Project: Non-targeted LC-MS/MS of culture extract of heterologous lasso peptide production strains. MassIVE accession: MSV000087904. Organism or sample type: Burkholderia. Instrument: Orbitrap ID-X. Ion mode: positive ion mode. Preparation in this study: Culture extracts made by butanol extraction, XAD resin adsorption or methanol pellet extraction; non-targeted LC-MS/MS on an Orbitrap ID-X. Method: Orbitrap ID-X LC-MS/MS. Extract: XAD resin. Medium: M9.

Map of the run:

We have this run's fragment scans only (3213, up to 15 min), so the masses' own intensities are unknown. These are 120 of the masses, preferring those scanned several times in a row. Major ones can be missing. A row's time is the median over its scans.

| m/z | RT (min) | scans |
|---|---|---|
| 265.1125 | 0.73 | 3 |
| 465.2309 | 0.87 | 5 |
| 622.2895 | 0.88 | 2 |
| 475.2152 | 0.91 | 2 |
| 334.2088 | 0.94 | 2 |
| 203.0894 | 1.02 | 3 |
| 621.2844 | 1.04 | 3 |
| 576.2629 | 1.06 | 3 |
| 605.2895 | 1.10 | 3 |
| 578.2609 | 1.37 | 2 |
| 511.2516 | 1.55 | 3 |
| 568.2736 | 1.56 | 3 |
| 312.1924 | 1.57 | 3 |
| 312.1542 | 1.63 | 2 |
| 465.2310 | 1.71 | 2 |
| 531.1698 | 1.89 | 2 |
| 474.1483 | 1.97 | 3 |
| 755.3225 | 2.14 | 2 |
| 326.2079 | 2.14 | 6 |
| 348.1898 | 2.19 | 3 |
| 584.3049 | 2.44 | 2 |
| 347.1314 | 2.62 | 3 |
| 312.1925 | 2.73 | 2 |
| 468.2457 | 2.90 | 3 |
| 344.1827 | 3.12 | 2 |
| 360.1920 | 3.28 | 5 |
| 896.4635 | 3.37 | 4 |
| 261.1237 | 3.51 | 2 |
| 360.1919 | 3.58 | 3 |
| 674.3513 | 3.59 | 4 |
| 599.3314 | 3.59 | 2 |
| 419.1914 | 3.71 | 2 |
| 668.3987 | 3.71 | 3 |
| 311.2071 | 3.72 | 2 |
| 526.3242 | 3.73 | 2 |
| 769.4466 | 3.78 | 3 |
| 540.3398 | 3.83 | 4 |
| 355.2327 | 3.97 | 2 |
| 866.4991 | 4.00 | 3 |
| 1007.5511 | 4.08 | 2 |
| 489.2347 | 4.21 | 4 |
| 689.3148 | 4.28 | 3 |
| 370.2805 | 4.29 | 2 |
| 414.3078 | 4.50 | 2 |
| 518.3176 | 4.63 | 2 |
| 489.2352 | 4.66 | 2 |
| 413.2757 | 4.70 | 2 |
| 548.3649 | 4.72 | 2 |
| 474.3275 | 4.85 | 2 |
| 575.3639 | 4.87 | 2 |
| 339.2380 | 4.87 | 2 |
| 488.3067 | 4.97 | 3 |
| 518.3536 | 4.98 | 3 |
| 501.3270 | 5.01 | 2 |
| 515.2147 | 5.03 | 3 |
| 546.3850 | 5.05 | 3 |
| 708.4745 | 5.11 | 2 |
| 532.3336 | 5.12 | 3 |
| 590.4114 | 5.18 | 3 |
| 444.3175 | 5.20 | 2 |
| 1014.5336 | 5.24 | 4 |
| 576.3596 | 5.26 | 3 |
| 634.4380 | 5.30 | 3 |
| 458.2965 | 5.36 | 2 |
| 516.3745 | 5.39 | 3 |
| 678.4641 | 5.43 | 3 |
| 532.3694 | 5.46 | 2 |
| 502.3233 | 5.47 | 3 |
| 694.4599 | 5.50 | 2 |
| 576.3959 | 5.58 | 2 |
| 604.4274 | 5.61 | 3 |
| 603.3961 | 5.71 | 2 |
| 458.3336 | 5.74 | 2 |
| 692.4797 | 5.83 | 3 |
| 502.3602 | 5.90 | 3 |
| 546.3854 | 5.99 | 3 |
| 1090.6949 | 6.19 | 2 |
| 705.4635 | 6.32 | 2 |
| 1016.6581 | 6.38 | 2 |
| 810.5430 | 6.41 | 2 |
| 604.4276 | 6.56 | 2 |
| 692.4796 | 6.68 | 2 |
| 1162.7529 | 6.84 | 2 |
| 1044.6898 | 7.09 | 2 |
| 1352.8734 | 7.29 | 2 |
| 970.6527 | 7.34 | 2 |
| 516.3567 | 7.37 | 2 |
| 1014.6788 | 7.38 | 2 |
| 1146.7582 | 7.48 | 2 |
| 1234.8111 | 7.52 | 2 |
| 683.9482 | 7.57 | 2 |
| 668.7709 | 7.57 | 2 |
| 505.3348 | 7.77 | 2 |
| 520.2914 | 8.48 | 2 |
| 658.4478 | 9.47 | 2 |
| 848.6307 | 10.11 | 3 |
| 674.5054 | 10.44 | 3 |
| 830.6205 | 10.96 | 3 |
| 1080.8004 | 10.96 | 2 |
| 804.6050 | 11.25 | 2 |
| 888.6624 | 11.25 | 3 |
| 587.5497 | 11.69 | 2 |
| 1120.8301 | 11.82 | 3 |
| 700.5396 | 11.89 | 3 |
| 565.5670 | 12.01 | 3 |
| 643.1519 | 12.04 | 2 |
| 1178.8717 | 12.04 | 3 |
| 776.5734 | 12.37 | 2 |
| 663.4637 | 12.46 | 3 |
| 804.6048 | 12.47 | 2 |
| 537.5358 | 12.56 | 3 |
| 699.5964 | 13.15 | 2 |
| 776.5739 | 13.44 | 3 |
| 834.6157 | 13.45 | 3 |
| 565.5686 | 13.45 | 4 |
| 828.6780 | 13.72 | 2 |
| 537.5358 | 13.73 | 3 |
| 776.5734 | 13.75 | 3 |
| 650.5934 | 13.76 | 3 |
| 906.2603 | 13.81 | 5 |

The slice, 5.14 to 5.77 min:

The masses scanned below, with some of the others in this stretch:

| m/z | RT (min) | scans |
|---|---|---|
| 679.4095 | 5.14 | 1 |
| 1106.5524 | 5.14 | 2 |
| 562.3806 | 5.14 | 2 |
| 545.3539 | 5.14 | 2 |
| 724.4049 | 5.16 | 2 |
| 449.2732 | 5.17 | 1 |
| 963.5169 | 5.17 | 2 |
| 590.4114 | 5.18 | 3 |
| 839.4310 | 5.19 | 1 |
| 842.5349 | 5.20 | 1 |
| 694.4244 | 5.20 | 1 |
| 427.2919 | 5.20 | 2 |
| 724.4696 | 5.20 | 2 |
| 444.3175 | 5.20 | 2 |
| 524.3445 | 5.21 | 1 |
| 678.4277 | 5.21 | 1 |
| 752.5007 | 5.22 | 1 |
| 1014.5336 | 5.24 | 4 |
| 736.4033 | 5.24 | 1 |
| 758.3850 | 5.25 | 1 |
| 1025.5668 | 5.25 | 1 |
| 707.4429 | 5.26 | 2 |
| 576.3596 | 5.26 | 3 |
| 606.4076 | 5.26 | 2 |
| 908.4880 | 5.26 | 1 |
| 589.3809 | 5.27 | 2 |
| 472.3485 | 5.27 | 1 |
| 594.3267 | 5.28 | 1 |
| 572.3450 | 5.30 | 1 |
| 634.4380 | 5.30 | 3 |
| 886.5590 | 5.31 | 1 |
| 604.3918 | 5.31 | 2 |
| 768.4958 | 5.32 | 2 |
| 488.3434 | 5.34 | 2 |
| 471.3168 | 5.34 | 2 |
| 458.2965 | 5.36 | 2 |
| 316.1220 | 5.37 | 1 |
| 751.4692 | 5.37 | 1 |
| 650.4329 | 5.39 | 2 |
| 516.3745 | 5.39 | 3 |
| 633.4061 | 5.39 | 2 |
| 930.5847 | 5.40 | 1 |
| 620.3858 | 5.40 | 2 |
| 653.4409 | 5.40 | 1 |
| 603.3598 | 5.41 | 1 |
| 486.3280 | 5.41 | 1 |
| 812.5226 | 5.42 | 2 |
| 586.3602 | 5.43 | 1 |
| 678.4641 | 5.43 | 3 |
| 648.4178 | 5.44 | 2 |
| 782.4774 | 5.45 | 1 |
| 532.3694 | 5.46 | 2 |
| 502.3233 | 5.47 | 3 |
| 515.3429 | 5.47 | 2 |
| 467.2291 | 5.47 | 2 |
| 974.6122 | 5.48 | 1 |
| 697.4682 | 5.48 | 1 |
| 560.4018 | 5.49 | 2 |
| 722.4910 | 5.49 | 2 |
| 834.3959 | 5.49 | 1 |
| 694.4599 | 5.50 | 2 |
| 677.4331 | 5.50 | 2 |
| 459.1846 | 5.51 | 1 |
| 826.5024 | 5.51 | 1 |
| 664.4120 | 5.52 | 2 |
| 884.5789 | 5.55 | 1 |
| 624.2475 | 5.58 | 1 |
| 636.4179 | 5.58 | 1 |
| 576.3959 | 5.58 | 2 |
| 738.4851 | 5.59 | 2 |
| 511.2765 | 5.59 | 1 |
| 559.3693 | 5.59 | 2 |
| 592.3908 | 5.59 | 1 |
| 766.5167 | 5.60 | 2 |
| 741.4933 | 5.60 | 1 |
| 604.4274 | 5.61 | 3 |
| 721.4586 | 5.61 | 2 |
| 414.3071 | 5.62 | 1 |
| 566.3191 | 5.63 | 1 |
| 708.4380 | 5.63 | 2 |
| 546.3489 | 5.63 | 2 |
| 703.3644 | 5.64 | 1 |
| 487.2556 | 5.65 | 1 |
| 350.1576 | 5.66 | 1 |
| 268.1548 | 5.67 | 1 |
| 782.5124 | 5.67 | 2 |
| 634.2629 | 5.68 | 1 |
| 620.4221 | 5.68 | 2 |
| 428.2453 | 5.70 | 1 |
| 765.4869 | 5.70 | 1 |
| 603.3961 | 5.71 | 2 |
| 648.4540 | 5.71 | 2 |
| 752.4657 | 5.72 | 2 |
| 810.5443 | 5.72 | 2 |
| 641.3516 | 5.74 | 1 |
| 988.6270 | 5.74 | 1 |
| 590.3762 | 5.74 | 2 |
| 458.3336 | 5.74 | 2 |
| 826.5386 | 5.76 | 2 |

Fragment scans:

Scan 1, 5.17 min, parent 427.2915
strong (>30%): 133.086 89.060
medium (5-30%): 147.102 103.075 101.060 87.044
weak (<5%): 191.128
Likely formula C20H42O9 ([M+H]+, ion C20H43O9+). (p = 0.95). Likely class: Organooxygen compounds.
Annotated peaks: m/z 87.044 C4H7O2+; m/z 89.060 C4H9O2+; m/z 101.060 C5H9O2+; m/z 103.075 C5H11O2+; m/z 147.102 C7H15O3+

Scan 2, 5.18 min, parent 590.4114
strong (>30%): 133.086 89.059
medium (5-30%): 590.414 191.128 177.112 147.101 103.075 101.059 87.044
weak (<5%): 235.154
Likely formula C27H56O12 ([M+NH4]+, ion C27H60NO12+). (p = 0.94). Likely class: Organooxygen compounds.
Annotated peaks: m/z 87.044 C4H7O2+; m/z 89.059 C4H9O2+; m/z 101.059 C5H9O2+; m/z 103.075 C5H11O2+; m/z 147.101 C7H15O3+; m/z 191.128 C9H19O4+; m/z 235.154 C11H23O5+; m/z 590.414 C27H60NO12+ precursor

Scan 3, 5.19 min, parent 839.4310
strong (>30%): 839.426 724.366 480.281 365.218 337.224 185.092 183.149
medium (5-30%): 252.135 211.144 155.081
Fragments with one fitting formula: 155.081 C7H11N2O2+. Formula: undetermined. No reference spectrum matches.

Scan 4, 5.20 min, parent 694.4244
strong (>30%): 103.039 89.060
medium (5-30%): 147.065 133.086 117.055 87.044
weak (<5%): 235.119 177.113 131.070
Likely formula C30H60O16 ([M+NH4]+, ion C30H64NO16+). (p = 0.96). Likely class: Carboxylic acids and derivatives.
Candidates for C30H60O16 [M+NH4]+, with the chance of each: CCOC(=O)COCCOCCOCCOCCOCCOCCOCCOCCOCCOCCOCCOCCOCCO (in silico): 0.11; COCCOCCOCCOCCOCCOCCOCCOCCOCCOCCOCCOCCOCCOCC(=O)OC: 0.04; none of these: 0.85
Annotated peaks: m/z 87.044 C4H7O2+; m/z 89.060 C4H9O2+; m/z 103.039 C4H7O3+; m/z 117.055 C5H9O3+; m/z 131.070 C6H11O3+; m/z 147.065 C6H11O4+

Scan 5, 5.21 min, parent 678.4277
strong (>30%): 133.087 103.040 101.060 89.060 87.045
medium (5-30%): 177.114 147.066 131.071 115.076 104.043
Likely formula C30H60O15 ([M+NH4]+, ion C30H64NO15+). (p = 0.95). Likely class: Carboxylic acids and derivatives.
Candidates for C30H60O15 [M+NH4]+, with the chance of each: CC(C)(C)OC(=O)COCCOCCOCCOCCOCCOCCOCCOCCOCCOCCOCCOCCO: 0.16; COC(=O)COCCOCCOCCOCCOCCOCCOCCOCCOCCOCCOCCOCCOC(C)C: 0.08; none of these: 0.76
Annotated peaks: m/z 87.045 C4H7O2+; m/z 89.060 C4H9O2+; m/z 101.060 C5H9O2+; m/z 103.040 C4H7O3+; m/z 115.076 C6H11O2+

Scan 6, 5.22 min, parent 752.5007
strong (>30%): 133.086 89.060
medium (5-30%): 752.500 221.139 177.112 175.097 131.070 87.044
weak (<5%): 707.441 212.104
Likely formula C34H70O16 ([M+NH4]+, ion C34H74NO16+). (p = 0.80). Likely class: Organooxygen compounds.
Annotated peaks: m/z 87.044 C4H7O2+; m/z 89.060 C4H9O2+; m/z 131.070 C6H11O3+; m/z 175.097 C8H15O4+; m/z 221.139 C10H21O5+; m/z 707.441 C32H67O16+ (C2H7N lost); m/z 752.500 C34H74NO16+ precursor

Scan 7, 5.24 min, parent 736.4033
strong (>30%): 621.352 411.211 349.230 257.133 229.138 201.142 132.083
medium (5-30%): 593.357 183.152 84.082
Best ion formula, uncertain: C36H55N7NaO8+. This ion alone may not settle the call. (p = 0.66).
Annotated peaks: m/z 229.138 C6H18N6NaO2+

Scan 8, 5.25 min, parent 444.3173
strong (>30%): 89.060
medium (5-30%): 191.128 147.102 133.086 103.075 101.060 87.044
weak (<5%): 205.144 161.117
Appears at about the same time as scan 1, and the two masses fit one molecule, C20H42O9, as [M+H]+ there and [M+NH4]+ here. So this ion is probably C20H46NO9+.
Annotated peaks: m/z 87.044 C4H7O2+; m/z 89.060 C4H9O2+; m/z 101.060 C5H9O2+; m/z 103.075 C5H11O2+; m/z 147.102 C7H15O3+; m/z 191.128 C9H19O4+; m/z 205.144 C10H21O4+

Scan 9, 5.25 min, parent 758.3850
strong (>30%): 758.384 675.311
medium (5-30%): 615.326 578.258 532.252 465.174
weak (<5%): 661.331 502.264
Formula C41H49F2N7O5 ([M+H]+), rings plus double bonds: 20. No structure assigned.
Annotated peaks: m/z 675.311 C36H41F2N6O5+ (C5H9N lost); m/z 758.384 C41H50F2N7O5+ precursor

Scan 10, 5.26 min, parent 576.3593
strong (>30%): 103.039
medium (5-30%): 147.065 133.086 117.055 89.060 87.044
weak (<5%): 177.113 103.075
Likely formula C25H50O13 ([M+NH4]+, ion C25H54NO13+). (p = 0.99).
Annotated peaks: m/z 87.044 C4H7O2+; m/z 89.060 C4H9O2+; m/z 103.039 C4H7O3+; m/z 117.055 C5H9O3+; m/z 147.065 C6H11O4+

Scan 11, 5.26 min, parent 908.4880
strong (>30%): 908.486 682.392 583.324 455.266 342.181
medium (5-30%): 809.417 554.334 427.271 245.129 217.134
Formula: undetermined. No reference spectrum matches.

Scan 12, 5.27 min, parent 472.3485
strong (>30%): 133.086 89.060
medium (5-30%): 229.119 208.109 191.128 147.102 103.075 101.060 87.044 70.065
Best ion formula, uncertain: C22H50NO9+. The call may need more than this one scan. (p = 0.55).
Candidates for C22H46O9 [M+NH4]+, with the chance of each: CCCCCCOCCOCCOCCOCCOCCOCCOCCOCCO: 0.08; CCC(C)CCOCCOCCOCCOCCOCCOCCOCCOCCO: 0.04; none of these: 0.88
Annotated peaks: m/z 87.044 C4H7O2+; m/z 89.060 C4H9O2+; m/z 101.060 C5H9O2+; m/z 103.075 C5H11O2+; m/z 147.102 C7H15O3+; m/z 191.128 C9H19O4+; m/z 208.109 C12H16O3+•

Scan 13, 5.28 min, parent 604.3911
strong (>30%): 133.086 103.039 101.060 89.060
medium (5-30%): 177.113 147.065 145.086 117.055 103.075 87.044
Likely formula C27H54O13 ([M+NH4]+, ion C27H58NO13+). (p = 0.94). Likely class: Carboxylic acids and derivatives.
Candidates for C27H54O13 [M+NH4]+, with the chance of each: COCCOCCOCCOCCOCCOCCOCCOCCOCCOCCOCC(=O)OC(C)(C)C: 0.10; none of these: 0.90
Annotated peaks: m/z 87.044 C4H7O2+; m/z 89.060 C4H9O2+; m/z 101.060 C5H9O2+; m/z 103.039 C4H7O3+; m/z 103.075 C5H11O2+; m/z 117.055 C5H9O3+; m/z 145.086 C7H13O3+; m/z 147.065 C6H11O4+

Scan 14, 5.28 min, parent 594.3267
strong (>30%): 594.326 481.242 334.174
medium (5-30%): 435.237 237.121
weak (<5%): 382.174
[M+Na]+ of C30H45N5O6; a weak lead is CC(C)CC(NC(=O)C(Cc1ccccc1)NC(=O)C1CCCN1C(=O)C1CCCN1C(=O)C(N)C(C)C)C(=O)O or something close to it. (p = 0.52). Likely class: Polypeptides.
Candidates for C30H45N5O6 [M+Na]+, with the chance of each: CC(C)CC(NC(=O)C(Cc1ccccc1)NC(=O)C1CCCN1C(=O)C1CCCN1C(=O)C(N)C(C)C)C(=O)O: 0.37; CCC(C)C(NC(=O)C(Cc1ccccc1)NC(=O)C1CCCN1C(=O)C1CCCN1C(=O)C(N)C(C)C)C(=O)O (in silico): 0.07; none of these: 0.56
Annotated peaks: m/z 237.121 C10H18N2NaO3+; m/z 334.174 C15H25N3NaO4+; m/z 382.174 C19H25N3NaO4+; m/z 435.237 C23H32N4NaO3+; m/z 481.242 C24H34N4NaO5+; m/z 594.326 C30H45N5NaO6+ precursor

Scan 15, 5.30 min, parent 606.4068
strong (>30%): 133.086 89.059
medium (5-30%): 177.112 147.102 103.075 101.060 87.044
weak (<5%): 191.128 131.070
Likely formula C27H56O13 ([M+NH4]+, ion C27H60NO13+). (p = 0.99). Likely class: Organooxygen compounds.
Annotated peaks: m/z 87.044 C4H7O2+; m/z 89.059 C4H9O2+; m/z 101.060 C5H9O2+; m/z 103.075 C5H11O2+; m/z 147.102 C7H15O3+

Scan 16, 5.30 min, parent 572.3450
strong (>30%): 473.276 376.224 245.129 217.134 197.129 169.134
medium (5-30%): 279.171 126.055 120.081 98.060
Elutes with scan 14, and the two masses fit one molecule, C30H45N5O6, as [M+Na]+ there and [M+H]+ here. [M+H]+ of C30H45N5O6; a weak lead is CC(C)CC(NC(=O)C(Cc1ccccc1)NC(=O)C1CCCN1C(=O)C1CCCN1C(=O)C(N)C(C)C)C(=O)O or something close to it. (p = 0.57). Likely class: Polypeptides.
Annotated peaks: m/z 98.060 C5H8NO+; m/z 120.081 C8H10N+; m/z 126.055 C6H8NO2+; m/z 169.134 C9H17N2O+; m/z 197.129 C10H17N2O2+; m/z 217.134 C13H17N2O+; m/z 245.129 C14H17N2O2+; m/z 279.171 C15H23N2O3+; m/z 376.224 C20H30N3O4+; m/z 473.276 C25H37N4O5+ (C5H9NO lost)

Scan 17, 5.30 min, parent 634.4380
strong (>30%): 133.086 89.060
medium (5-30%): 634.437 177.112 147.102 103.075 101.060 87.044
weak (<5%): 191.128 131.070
Likely formula C29H60O13 ([M+NH4]+, ion C29H64NO13+). (p = 0.94). Likely class: Organooxygen compounds.
Annotated peaks: m/z 87.044 C4H7O2+; m/z 89.060 C4H9O2+; m/z 101.060 C5H9O2+; m/z 103.075 C5H11O2+; m/z 131.070 C6H11O3+; m/z 147.102 C7H15O3+; m/z 191.128 C9H19O4+; m/z 634.437 C29H64NO13+ precursor

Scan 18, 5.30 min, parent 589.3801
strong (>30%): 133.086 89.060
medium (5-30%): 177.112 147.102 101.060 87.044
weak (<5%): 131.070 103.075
Elutes with scan 15, and together they fit one molecule, C27H56O13, as [M+NH4]+ there and [M+H]+ here. That would make the ion C27H57O13+.
Annotated peaks: m/z 87.044 C4H7O2+; m/z 89.060 C4H9O2+; m/z 101.060 C5H9O2+; m/z 103.075 C5H11O2+; m/z 147.102 C7H15O3+

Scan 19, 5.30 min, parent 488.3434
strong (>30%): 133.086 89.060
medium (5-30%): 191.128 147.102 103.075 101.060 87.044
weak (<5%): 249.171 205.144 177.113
Likely formula C22H46O10 ([M+NH4]+, ion C22H50NO10+). (p = 0.96). Likely class: Organooxygen compounds.
Candidates for C22H46O10 [M+NH4]+, with the chance of each: CCCOCCOCCOCCOCCOCCOCCOCCOCCOCCOC: 0.28; COCCOCCOCCOCCOCCOCCOCCOCCOCCOC(C)C: 0.11; none of these: 0.61
Annotated peaks: m/z 87.044 C4H7O2+; m/z 89.060 C4H9O2+; m/z 101.060 C5H9O2+; m/z 103.075 C5H11O2+; m/z 147.102 C7H15O3+; m/z 191.128 C9H19O4+; m/z 205.144 C10H21O4+

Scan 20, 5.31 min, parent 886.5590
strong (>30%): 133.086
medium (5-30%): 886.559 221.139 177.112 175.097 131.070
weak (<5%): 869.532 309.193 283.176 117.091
Likely formula C39H80O20 ([M+NH4]+, ion C39H84NO20+). (p = 0.90). Likely class: Organooxygen compounds.
Candidates for C39H80O20 [M+NH4]+, with the chance of each: COCCOCCOCCOCCOCCOCCOCCOCCOCCOCCOCCOCCOCCOCCOCCOCCOCCOCCOCCO: 0.10; none of these: 0.90
Annotated peaks: m/z 117.091 C6H13O2+; m/z 131.070 C6H11O3+; m/z 175.097 C8H15O4+; m/z 221.139 C10H21O5+; m/z 886.559 C39H84NO20+ precursor

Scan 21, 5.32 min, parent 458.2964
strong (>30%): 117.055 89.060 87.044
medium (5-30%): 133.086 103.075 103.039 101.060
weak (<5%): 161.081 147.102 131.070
Likely formula C20H40O10 ([M+NH4]+, ion C20H44NO10+). (p = 0.99). Likely class: Carboxylic acids and derivatives.
Candidates for C20H40O10 [M+NH4]+, with the chance of each: CCOC(=O)CCOCCOCCOCCOCCOCCOCCOCCOC: 0.08; CCOCCOCCOCCOCCOCCOCCOCCOCCC(=O)OC: 0.08; none of these: 0.84
Annotated peaks: m/z 87.044 C4H7O2+; m/z 89.060 C4H9O2+; m/z 101.060 C5H9O2+; m/z 103.039 C4H7O3+; m/z 103.075 C5H11O2+; m/z 117.055 C5H9O3+; m/z 131.070 C6H11O3+; m/z 161.081 C7H13O4+

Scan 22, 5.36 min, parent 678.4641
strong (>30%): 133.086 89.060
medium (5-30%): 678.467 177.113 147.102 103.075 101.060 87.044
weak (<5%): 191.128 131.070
Likely formula C31H64O14 ([M+NH4]+, ion C31H68NO14+). (p = 0.93).
Annotated peaks: m/z 87.044 C4H7O2+; m/z 89.060 C4H9O2+; m/z 101.060 C5H9O2+; m/z 103.075 C5H11O2+; m/z 131.070 C6H11O3+; m/z 147.102 C7H15O3+; m/z 678.467 C31H68NO14+ precursor

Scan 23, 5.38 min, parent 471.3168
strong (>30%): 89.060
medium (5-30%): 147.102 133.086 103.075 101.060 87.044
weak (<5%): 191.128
Appears at about the same time as scan 19, and together they fit one molecule, C22H46O10, as [M+NH4]+ there and [M+H]+ here. So this ion is probably C22H47O10+.
Annotated peaks: m/z 87.044 C4H7O2+; m/z 89.060 C4H9O2+; m/z 101.060 C5H9O2+; m/z 103.075 C5H11O2+; m/z 147.102 C7H15O3+

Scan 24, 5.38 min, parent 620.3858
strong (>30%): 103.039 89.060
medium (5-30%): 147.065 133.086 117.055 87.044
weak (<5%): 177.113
Likely formula C27H54O14 ([M+NH4]+, ion C27H58NO14+). (p = 0.99). Likely class: Carboxylic acids and derivatives.
Annotated peaks: m/z 87.044 C4H7O2+; m/z 89.060 C4H9O2+; m/z 103.039 C4H7O3+; m/z 117.055 C5H9O3+; m/z 147.065 C6H11O4+

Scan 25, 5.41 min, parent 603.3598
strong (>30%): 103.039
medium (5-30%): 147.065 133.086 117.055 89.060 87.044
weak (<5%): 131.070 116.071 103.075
Appears at about the same time as scan 24, and together they fit one molecule, C27H54O14, as [M+NH4]+ there and [M+H]+ here. The ion is then C27H55O14+.
Annotated peaks: m/z 87.044 C4H7O2+; m/z 89.060 C4H9O2+; m/z 103.039 C4H7O3+; m/z 117.055 C5H9O3+; m/z 147.065 C6H11O4+

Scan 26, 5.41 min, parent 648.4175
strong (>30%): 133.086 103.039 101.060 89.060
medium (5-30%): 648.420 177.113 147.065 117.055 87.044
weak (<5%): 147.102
Likely formula C29H58O14 ([M+NH4]+, ion C29H62NO14+). (p = 0.97). Likely class: Carboxylic acids and derivatives.
Candidates for C29H58O14 [M+NH4]+, with the chance of each: COCCOCCOCCOCCOCCOCCOCCOCCOCCOCCOCCOCC(=O)OC(C)(C)C: 0.18; COC(=O)CCOCCOCCOCCOCCOCCOCCOCCOCCOCCOCCOCCOC(C)C: 0.10; none of these: 0.72
Annotated peaks: m/z 87.044 C4H7O2+; m/z 89.060 C4H9O2+; m/z 101.060 C5H9O2+; m/z 103.039 C4H7O3+; m/z 117.055 C5H9O3+; m/z 147.065 C6H11O4+; m/z 147.102 C7H15O3+; m/z 648.420 C29H62NO14+ precursor

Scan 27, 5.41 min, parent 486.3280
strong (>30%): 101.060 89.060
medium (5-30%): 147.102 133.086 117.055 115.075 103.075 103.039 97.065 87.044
Best ion formula, uncertain: C22H48NO10+. (p = 0.79).
Annotated peaks: m/z 87.044 C4H7O2+; m/z 89.060 C4H9O2+; m/z 97.065 C6H9O+; m/z 101.060 C5H9O2+; m/z 103.039 C4H7O3+; m/z 103.075 C5H11O2+; m/z 115.075 C6H11O2+; m/z 117.055 C5H9O3+; m/z 147.102 C7H15O3+

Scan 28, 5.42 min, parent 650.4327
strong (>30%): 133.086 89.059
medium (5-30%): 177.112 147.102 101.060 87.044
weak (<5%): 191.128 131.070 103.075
Likely formula C29H60O14 ([M+NH4]+, ion C29H64NO14+). (p = 0.92). Likely class: Organooxygen compounds.
Annotated peaks: m/z 87.044 C4H7O2+; m/z 89.059 C4H9O2+; m/z 101.060 C5H9O2+; m/z 103.075 C5H11O2+; m/z 131.070 C6H11O3+; m/z 147.102 C7H15O3+

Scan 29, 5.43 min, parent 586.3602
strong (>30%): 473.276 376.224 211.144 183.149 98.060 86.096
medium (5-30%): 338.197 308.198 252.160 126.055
Likely formula C31H47N5O6 ([M+H]+, ion C31H48N5O6+). (p = 0.96).
Candidates for C31H47N5O6 [M+H]+, with the chance of each: CCC(C)C(N)C(=O)N1CCCC1C(=O)N1CCCC1C(=O)NC(CC(C)C)C(=O)NC(Cc1ccccc1)C(=O)O (in silico): 0.08; CC(C)CC(N)C(=O)N1CCCC1C(=O)N1CCCC1C(=O)NC(CC(C)C)C(=O)NC(Cc1ccccc1)C(=O)O (in silico): 0.05; none of these: 0.87
Annotated peaks: m/z 86.096 C5H12N+; m/z 98.060 C5H8NO+; m/z 126.055 C6H8NO2+; m/z 183.149 C10H19N2O+; m/z 211.144 C11H19N2O2+; m/z 252.160 C14H22NO3+; m/z 308.198 C16H26N3O3+; m/z 473.276 C25H37N4O5+

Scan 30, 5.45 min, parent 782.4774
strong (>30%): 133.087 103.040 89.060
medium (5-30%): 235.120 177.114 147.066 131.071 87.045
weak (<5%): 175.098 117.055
Likely formula C34H68O18 ([M+NH4]+, ion C34H72NO18+). (p = 0.94).
Annotated peaks: m/z 87.045 C4H7O2+; m/z 89.060 C4H9O2+; m/z 103.040 C4H7O3+; m/z 131.071 C6H11O3+

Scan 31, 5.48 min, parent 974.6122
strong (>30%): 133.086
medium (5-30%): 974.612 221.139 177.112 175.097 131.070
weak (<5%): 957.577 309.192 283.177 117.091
Fragments with one fitting formula: 131.070 C6H11O3+. Formula: undetermined. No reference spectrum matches.

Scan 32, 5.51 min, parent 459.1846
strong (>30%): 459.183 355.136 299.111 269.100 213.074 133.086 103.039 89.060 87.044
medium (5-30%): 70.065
Fragments with one fitting formula: 103.039 C4H7O3+, 89.060 C4H9O2+, 87.044 C4H7O2+, 70.065 C4H8N+. Often a marker: 89.060 (polyethylene glycol unit), 70.065 (proline immonium); isomers are possible. Formula: undetermined. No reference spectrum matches.

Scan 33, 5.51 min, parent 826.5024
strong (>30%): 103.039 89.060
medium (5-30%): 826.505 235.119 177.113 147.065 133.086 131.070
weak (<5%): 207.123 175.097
Fragments with one fitting formula: 147.065 C6H11O4+, 131.070 C6H11O3+, 103.039 C4H7O3+, 89.060 C4H9O2+. Often a marker: 89.060 (polyethylene glycol unit); isomers are possible. Formula: undetermined. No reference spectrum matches.

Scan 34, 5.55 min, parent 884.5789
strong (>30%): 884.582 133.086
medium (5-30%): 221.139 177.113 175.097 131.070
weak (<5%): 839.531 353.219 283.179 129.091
Fragments with one fitting formula: 131.070 C6H11O3+. Formula: undetermined. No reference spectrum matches.

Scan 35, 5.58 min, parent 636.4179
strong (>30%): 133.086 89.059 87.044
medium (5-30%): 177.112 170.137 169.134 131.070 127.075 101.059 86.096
Best ion formula, uncertain: C28H62NO14+. The call may need more than this one scan. (p = 0.68).
Annotated peaks: m/z 87.044 C4H7O2+; m/z 89.059 C4H9O2+; m/z 101.059 C5H9O2+; m/z 127.075 C7H11O2+; m/z 131.070 C6H11O3+

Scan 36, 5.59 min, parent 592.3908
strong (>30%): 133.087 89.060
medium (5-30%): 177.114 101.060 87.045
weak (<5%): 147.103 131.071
Likely formula C26H54O13 ([M+NH4]+, ion C26H58NO13+). (p = 0.75).
Candidates for C26H54O13 [M+NH4]+, with the chance of each: CCOCCOCCOCCOCCOCCOCCOCCOCCOCCOCCOCCOCCO: 0.43; OCCOCCOCCOCCOCCOCCCCOCCOCCOCCOCCOCCOCCO: 0.05; none of these: 0.52
Annotated peaks: m/z 87.045 C4H7O2+; m/z 89.060 C4H9O2+; m/z 101.060 C5H9O2+; m/z 131.071 C6H11O3+

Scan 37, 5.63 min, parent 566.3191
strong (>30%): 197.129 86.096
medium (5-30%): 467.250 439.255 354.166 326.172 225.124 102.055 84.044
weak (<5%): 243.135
Best ion formula, uncertain: C27H44N5O8+. (p = 0.84).
Annotated peaks: m/z 84.044 C4H6NO+; m/z 86.096 C5H12N+; m/z 102.055 C4H8NO2+; m/z 197.129 C10H17N2O2+; m/z 225.124 C11H17N2O3+; m/z 243.135 C11H19N2O4+; m/z 326.172 C15H24N3O5+; m/z 354.166 C16H24N3O6+; m/z 439.255 C21H35N4O6+; m/z 467.250 C22H35N4O7+ (C5H9NO lost)

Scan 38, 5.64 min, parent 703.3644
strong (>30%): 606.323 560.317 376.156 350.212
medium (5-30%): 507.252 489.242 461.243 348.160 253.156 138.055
Likely formula C32H52N6O10 ([M+Na]+, ion C32H52N6NaO10+). This ion alone may not settle the call. (p = 0.74).
Annotated peaks: m/z 138.055 C7H8NO2+; m/z 253.156 C16H22NaO+; m/z 348.160 C22H22NO3+; m/z 350.212 C23H28NO2+

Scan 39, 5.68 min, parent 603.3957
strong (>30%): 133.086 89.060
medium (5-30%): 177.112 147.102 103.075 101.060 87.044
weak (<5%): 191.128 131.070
[M+H]+ of C28H58O13; a weak lead is OCCOCCOCCOCCOCCOCCCCOCCCCOCCOCCOCCOCCOCCO or something close to it. (p = 0.51). Likely class: Organooxygen compounds.
Annotated peaks: m/z 87.044 C4H7O2+; m/z 89.060 C4H9O2+; m/z 101.060 C5H9O2+; m/z 103.075 C5H11O2+; m/z 147.102 C7H15O3+

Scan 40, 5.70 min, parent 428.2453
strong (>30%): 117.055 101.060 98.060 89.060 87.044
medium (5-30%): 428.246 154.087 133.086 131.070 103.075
Best ion formula, uncertain: C25H34NO5+. (p = 0.52).
Annotated peaks: m/z 87.044 C4H7O2+; m/z 98.060 C5H8NO+; m/z 101.060 C5H9O2+; m/z 103.075 C5H11O2+; m/z 117.055 C5H9O3+; m/z 131.070 C6H11O3+; m/z 154.087 C8H12NO2+; m/z 428.246 C25H34NO5+ precursor

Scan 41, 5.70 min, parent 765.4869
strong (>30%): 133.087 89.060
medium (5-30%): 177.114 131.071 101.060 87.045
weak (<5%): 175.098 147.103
Fragments with one fitting formula: 89.060 C4H9O2+, 87.045 C4H7O2+. Often a marker: 89.060 (polyethylene glycol unit); isomers are possible. Formula: undetermined. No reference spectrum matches.

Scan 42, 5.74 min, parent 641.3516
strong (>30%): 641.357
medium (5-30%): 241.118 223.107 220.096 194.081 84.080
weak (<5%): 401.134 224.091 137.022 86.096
Comes out with scan 39, and together they fit one molecule, C28H58O13, as [M+H]+ there and [M+K]+ here. Without that clue: Fragments with one fitting formula: 86.096 C5H12N+, 84.080 C5H10N+. Often a marker: 84.080 (lysine or pipecolate immonium); isomers are possible. Formula: undetermined. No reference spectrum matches.

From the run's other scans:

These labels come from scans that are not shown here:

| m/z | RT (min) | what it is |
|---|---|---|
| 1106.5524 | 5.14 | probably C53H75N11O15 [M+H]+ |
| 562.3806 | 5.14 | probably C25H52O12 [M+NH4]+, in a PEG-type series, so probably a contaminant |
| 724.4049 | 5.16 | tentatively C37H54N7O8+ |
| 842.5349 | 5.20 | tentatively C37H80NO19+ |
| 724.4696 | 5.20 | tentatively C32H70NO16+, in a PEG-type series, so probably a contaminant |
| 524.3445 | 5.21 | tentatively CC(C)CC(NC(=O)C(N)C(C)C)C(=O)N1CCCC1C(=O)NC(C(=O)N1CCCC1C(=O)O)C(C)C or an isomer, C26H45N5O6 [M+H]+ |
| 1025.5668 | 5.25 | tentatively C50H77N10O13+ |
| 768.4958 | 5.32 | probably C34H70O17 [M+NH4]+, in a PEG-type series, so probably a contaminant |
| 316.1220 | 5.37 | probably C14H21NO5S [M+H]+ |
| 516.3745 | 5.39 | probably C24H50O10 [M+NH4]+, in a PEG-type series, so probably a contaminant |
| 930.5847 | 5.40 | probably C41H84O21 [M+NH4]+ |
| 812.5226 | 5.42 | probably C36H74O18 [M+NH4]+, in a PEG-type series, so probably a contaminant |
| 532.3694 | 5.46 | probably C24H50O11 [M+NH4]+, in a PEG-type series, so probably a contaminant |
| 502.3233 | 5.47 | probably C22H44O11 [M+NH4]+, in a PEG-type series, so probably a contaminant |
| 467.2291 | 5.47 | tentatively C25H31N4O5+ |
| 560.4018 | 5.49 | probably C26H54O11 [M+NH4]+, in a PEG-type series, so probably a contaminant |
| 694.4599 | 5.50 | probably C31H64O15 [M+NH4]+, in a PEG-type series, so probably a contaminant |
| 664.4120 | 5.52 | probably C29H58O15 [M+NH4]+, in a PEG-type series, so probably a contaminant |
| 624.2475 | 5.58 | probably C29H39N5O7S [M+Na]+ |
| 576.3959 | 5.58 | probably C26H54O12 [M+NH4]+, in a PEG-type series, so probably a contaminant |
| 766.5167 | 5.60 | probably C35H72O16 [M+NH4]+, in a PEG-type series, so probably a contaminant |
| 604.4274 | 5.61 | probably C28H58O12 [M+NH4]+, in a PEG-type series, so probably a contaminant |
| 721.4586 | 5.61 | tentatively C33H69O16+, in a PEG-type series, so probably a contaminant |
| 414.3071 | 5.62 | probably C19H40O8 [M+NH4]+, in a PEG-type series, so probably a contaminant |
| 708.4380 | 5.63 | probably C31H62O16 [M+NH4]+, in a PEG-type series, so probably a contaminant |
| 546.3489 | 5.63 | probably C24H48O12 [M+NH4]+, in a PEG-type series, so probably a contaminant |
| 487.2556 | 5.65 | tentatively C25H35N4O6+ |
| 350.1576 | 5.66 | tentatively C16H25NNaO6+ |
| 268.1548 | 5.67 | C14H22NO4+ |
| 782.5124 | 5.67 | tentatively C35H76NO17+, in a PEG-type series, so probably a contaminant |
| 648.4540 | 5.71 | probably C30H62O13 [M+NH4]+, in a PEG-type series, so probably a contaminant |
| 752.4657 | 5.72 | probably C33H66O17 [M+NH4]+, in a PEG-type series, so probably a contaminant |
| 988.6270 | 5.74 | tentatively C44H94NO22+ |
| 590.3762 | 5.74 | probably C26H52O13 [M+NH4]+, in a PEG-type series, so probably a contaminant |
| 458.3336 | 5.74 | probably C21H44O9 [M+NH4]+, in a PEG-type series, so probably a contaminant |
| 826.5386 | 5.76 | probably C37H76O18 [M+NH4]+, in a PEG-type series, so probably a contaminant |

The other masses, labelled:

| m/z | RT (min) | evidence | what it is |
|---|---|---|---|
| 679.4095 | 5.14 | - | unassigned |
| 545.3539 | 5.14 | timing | probably [M+H]+ of the molecule that gives 562.3806 (C25H52O12), in a PEG-type series, so probably a contaminant |
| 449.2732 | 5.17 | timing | probably [M+Na]+ of the molecule that gives 427.2919 (C20H42O9), in a PEG-type series, so probably a contaminant |
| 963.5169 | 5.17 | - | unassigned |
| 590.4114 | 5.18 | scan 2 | probably C27H56O12 [M+NH4]+, in a PEG-type series, so probably a contaminant |
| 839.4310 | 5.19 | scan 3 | unassigned |
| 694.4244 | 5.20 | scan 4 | probably C30H60O16 [M+NH4]+ |
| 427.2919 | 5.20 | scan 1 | probably C20H42O9 [M+H]+, in a PEG-type series, so probably a contaminant |
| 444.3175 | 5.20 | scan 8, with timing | probably [M+NH4]+ of the molecule that gives 427.2919 (C20H42O9), in a PEG-type series, so probably a contaminant |
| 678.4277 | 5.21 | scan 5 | probably C30H60O15 [M+NH4]+ |
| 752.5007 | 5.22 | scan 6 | probably C34H70O16 [M+NH4]+ |
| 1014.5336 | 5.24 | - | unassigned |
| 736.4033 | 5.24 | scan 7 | tentatively C36H55N7NaO8+ |
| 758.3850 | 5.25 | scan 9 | probably C41H49F2N7O5 [M+H]+ |
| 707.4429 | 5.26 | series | probably a PEG-type polymer or detergent, one of a series with steps of C2H4O |
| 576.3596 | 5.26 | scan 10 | probably C25H50O13 [M+NH4]+, in a PEG-type series, so probably a contaminant |
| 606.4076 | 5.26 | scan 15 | probably C27H56O13 [M+NH4]+, in a PEG-type series, so probably a contaminant |
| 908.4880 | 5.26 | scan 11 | unassigned |
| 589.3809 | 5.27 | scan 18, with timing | probably [M+H]+ of the molecule that gives 606.4076 (C27H56O13), in a PEG-type series, so probably a contaminant |
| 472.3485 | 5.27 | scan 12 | tentatively C22H50NO9+, in a PEG-type series, so probably a contaminant |
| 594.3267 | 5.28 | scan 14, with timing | probably [M+Na]+ of the molecule that gives 572.3450 (C30H45N5O6) |
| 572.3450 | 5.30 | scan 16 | tentatively CC(C)CC(NC(=O)C(Cc1ccccc1)NC(=O)C1CCCN1C(=O)C1CCCN1C(=O)C(N)C(C)C)C(=O)O or an isomer, C30H45N5O6 [M+H]+ |
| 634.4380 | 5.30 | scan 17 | probably C29H60O13 [M+NH4]+, in a PEG-type series, so probably a contaminant |
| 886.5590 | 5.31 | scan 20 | probably C39H80O20 [M+NH4]+ |
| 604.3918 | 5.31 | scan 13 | probably C27H54O13 [M+NH4]+ |
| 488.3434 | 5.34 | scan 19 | probably C22H46O10 [M+NH4]+, in a PEG-type series, so probably a contaminant |
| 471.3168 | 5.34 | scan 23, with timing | probably [M+H]+ of the molecule that gives 488.3434 (C22H46O10), in a PEG-type series, so probably a contaminant |
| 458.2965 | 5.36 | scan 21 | probably C20H40O10 [M+NH4]+, in a PEG-type series, so probably a contaminant |
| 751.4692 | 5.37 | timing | probably [M+H]+ of the molecule that gives 768.4958 (C34H70O17), in a PEG-type series, so probably a contaminant |
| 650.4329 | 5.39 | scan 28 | probably C29H60O14 [M+NH4]+, in a PEG-type series, so probably a contaminant |
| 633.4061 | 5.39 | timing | probably [M+H]+ of the molecule that gives 650.4329 (C29H60O14), in a PEG-type series, so probably a contaminant |
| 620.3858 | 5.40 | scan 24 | probably C27H54O14 [M+NH4]+, in a PEG-type series, so probably a contaminant |
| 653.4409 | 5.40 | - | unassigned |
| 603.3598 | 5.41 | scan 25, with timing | probably [M+H]+ of the molecule that gives 620.3858 (C27H54O14), in a PEG-type series, so probably a contaminant |
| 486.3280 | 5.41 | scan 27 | tentatively C22H48NO10+ |
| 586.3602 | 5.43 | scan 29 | probably C31H47N5O6 [M+H]+ |
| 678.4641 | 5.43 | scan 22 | probably C31H64O14 [M+NH4]+, in a PEG-type series, so probably a contaminant |
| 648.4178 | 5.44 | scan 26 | probably C29H58O14 [M+NH4]+ |
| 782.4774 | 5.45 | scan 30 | probably C34H68O18 [M+NH4]+ |
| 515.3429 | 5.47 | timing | probably [M+H]+ of the molecule that gives 532.3694 (C24H50O11), in a PEG-type series, so probably a contaminant |
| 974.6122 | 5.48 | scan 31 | unassigned |
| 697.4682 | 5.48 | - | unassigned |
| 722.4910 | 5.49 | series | probably a PEG-type polymer or detergent, one of a series with steps of C2H4O |
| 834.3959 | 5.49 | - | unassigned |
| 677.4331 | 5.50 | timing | probably [M+H]+ of the molecule that gives 694.4599 (C31H64O15), in a PEG-type series, so probably a contaminant |
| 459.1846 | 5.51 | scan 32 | unassigned |
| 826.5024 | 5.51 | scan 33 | unassigned |
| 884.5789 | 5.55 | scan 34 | unassigned |
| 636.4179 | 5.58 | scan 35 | tentatively C28H62NO14+ |
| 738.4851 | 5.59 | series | probably a PEG-type polymer or detergent, one of a series with steps of C2H4O |
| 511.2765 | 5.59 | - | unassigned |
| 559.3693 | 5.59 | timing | probably [M+H]+ of the molecule that gives 576.3959 (C26H54O12), in a PEG-type series, so probably a contaminant |
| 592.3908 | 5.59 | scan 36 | probably C26H54O13 [M+NH4]+ |
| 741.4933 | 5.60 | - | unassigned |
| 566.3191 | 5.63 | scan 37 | tentatively C27H44N5O8+ |
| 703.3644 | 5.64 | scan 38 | probably C32H52N6O10 [M+Na]+ |
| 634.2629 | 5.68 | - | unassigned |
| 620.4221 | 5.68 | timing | probably [M+NH4]+ of the molecule that gives 603.3961 (tentatively OCCOCCOCCOCCOCCOCCCCOCCCCOCCOCCOCCOCCOCCO or an isomer), usually a lab contaminant |
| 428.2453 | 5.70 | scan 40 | tentatively C25H34NO5+ |
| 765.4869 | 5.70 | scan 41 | unassigned |
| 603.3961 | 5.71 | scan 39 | tentatively OCCOCCOCCOCCOCCOCCCCOCCCCOCCOCCOCCOCCOCCO or an isomer, C28H58O13 [M+H]+, usually a lab contaminant |
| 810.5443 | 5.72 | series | probably a PEG-type polymer or detergent, one of a series with steps of C2H4O |
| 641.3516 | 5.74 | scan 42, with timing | probably [M+K]+ of the molecule that gives 603.3961 (tentatively OCCOCCOCCOCCOCCOCCCCOCCCCOCCOCCOCCOCCOCCO or an isomer), usually a lab contaminant |

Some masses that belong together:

- At 5.14 min, 2 masses probably come from one molecule, C25H52O12, in a PEG-type series, so probably a contaminant: 562.3806 [M+NH4]+ and 545.3539 [M+H]+.
- At 5.20 min, 3 masses probably come from one molecule, C20H42O9, in a PEG-type series, so probably a contaminant: 427.2919 [M+H]+, 449.2732 [M+Na]+ and 444.3175 [M+NH4]+.
- At 5.26 min, 2 masses probably come from one molecule, C27H56O13, in a PEG-type series, so probably a contaminant: 606.4076 [M+NH4]+ and 589.3809 [M+H]+.
- At 5.30 min, 2 masses probably come from one molecule, tentatively CC(C)CC(NC(=O)C(Cc1ccccc1)NC(=O)C1CCCN1C(=O)C1CCCN1C(=O)C(N)C(C)C)C(=O)O or an isomer (C30H45N5O6): 572.3450 [M+H]+ and 594.3267 [M+Na]+.
- At 5.32 min, 2 masses probably come from one molecule, C34H70O17, in a PEG-type series, so probably a contaminant: 768.4958 [M+NH4]+ and 751.4692 [M+H]+.
- At 5.34 min, 2 masses probably come from one molecule, C22H46O10, in a PEG-type series, so probably a contaminant: 488.3434 [M+NH4]+ and 471.3168 [M+H]+.
- At 5.39 min, 2 masses probably come from one molecule, C29H60O14, in a PEG-type series, so probably a contaminant: 650.4329 [M+NH4]+ and 633.4061 [M+H]+.
- At 5.40 min, 2 masses probably come from one molecule, C27H54O14, in a PEG-type series, so probably a contaminant: 620.3858 [M+NH4]+ and 603.3598 [M+H]+.
- At 5.46 min, 2 masses probably come from one molecule, C24H50O11, in a PEG-type series, so probably a contaminant: 532.3694 [M+NH4]+ and 515.3429 [M+H]+.
- At 5.50 min, 2 masses probably come from one molecule, C31H64O15, in a PEG-type series, so probably a contaminant: 694.4599 [M+NH4]+ and 677.4331 [M+H]+.
- At 5.58 min, 2 masses probably come from one molecule, C26H54O12, in a PEG-type series, so probably a contaminant: 576.3959 [M+NH4]+ and 559.3693 [M+H]+.
- At 5.71 min, 3 masses probably come from one molecule, tentatively OCCOCCOCCOCCOCCOCCCCOCCCCOCCOCCOCCOCCOCCO or an isomer (C28H58O13), usually a lab contaminant: 603.3961 [M+H]+, 620.4221 [M+NH4]+ and 641.3516 [M+K]+.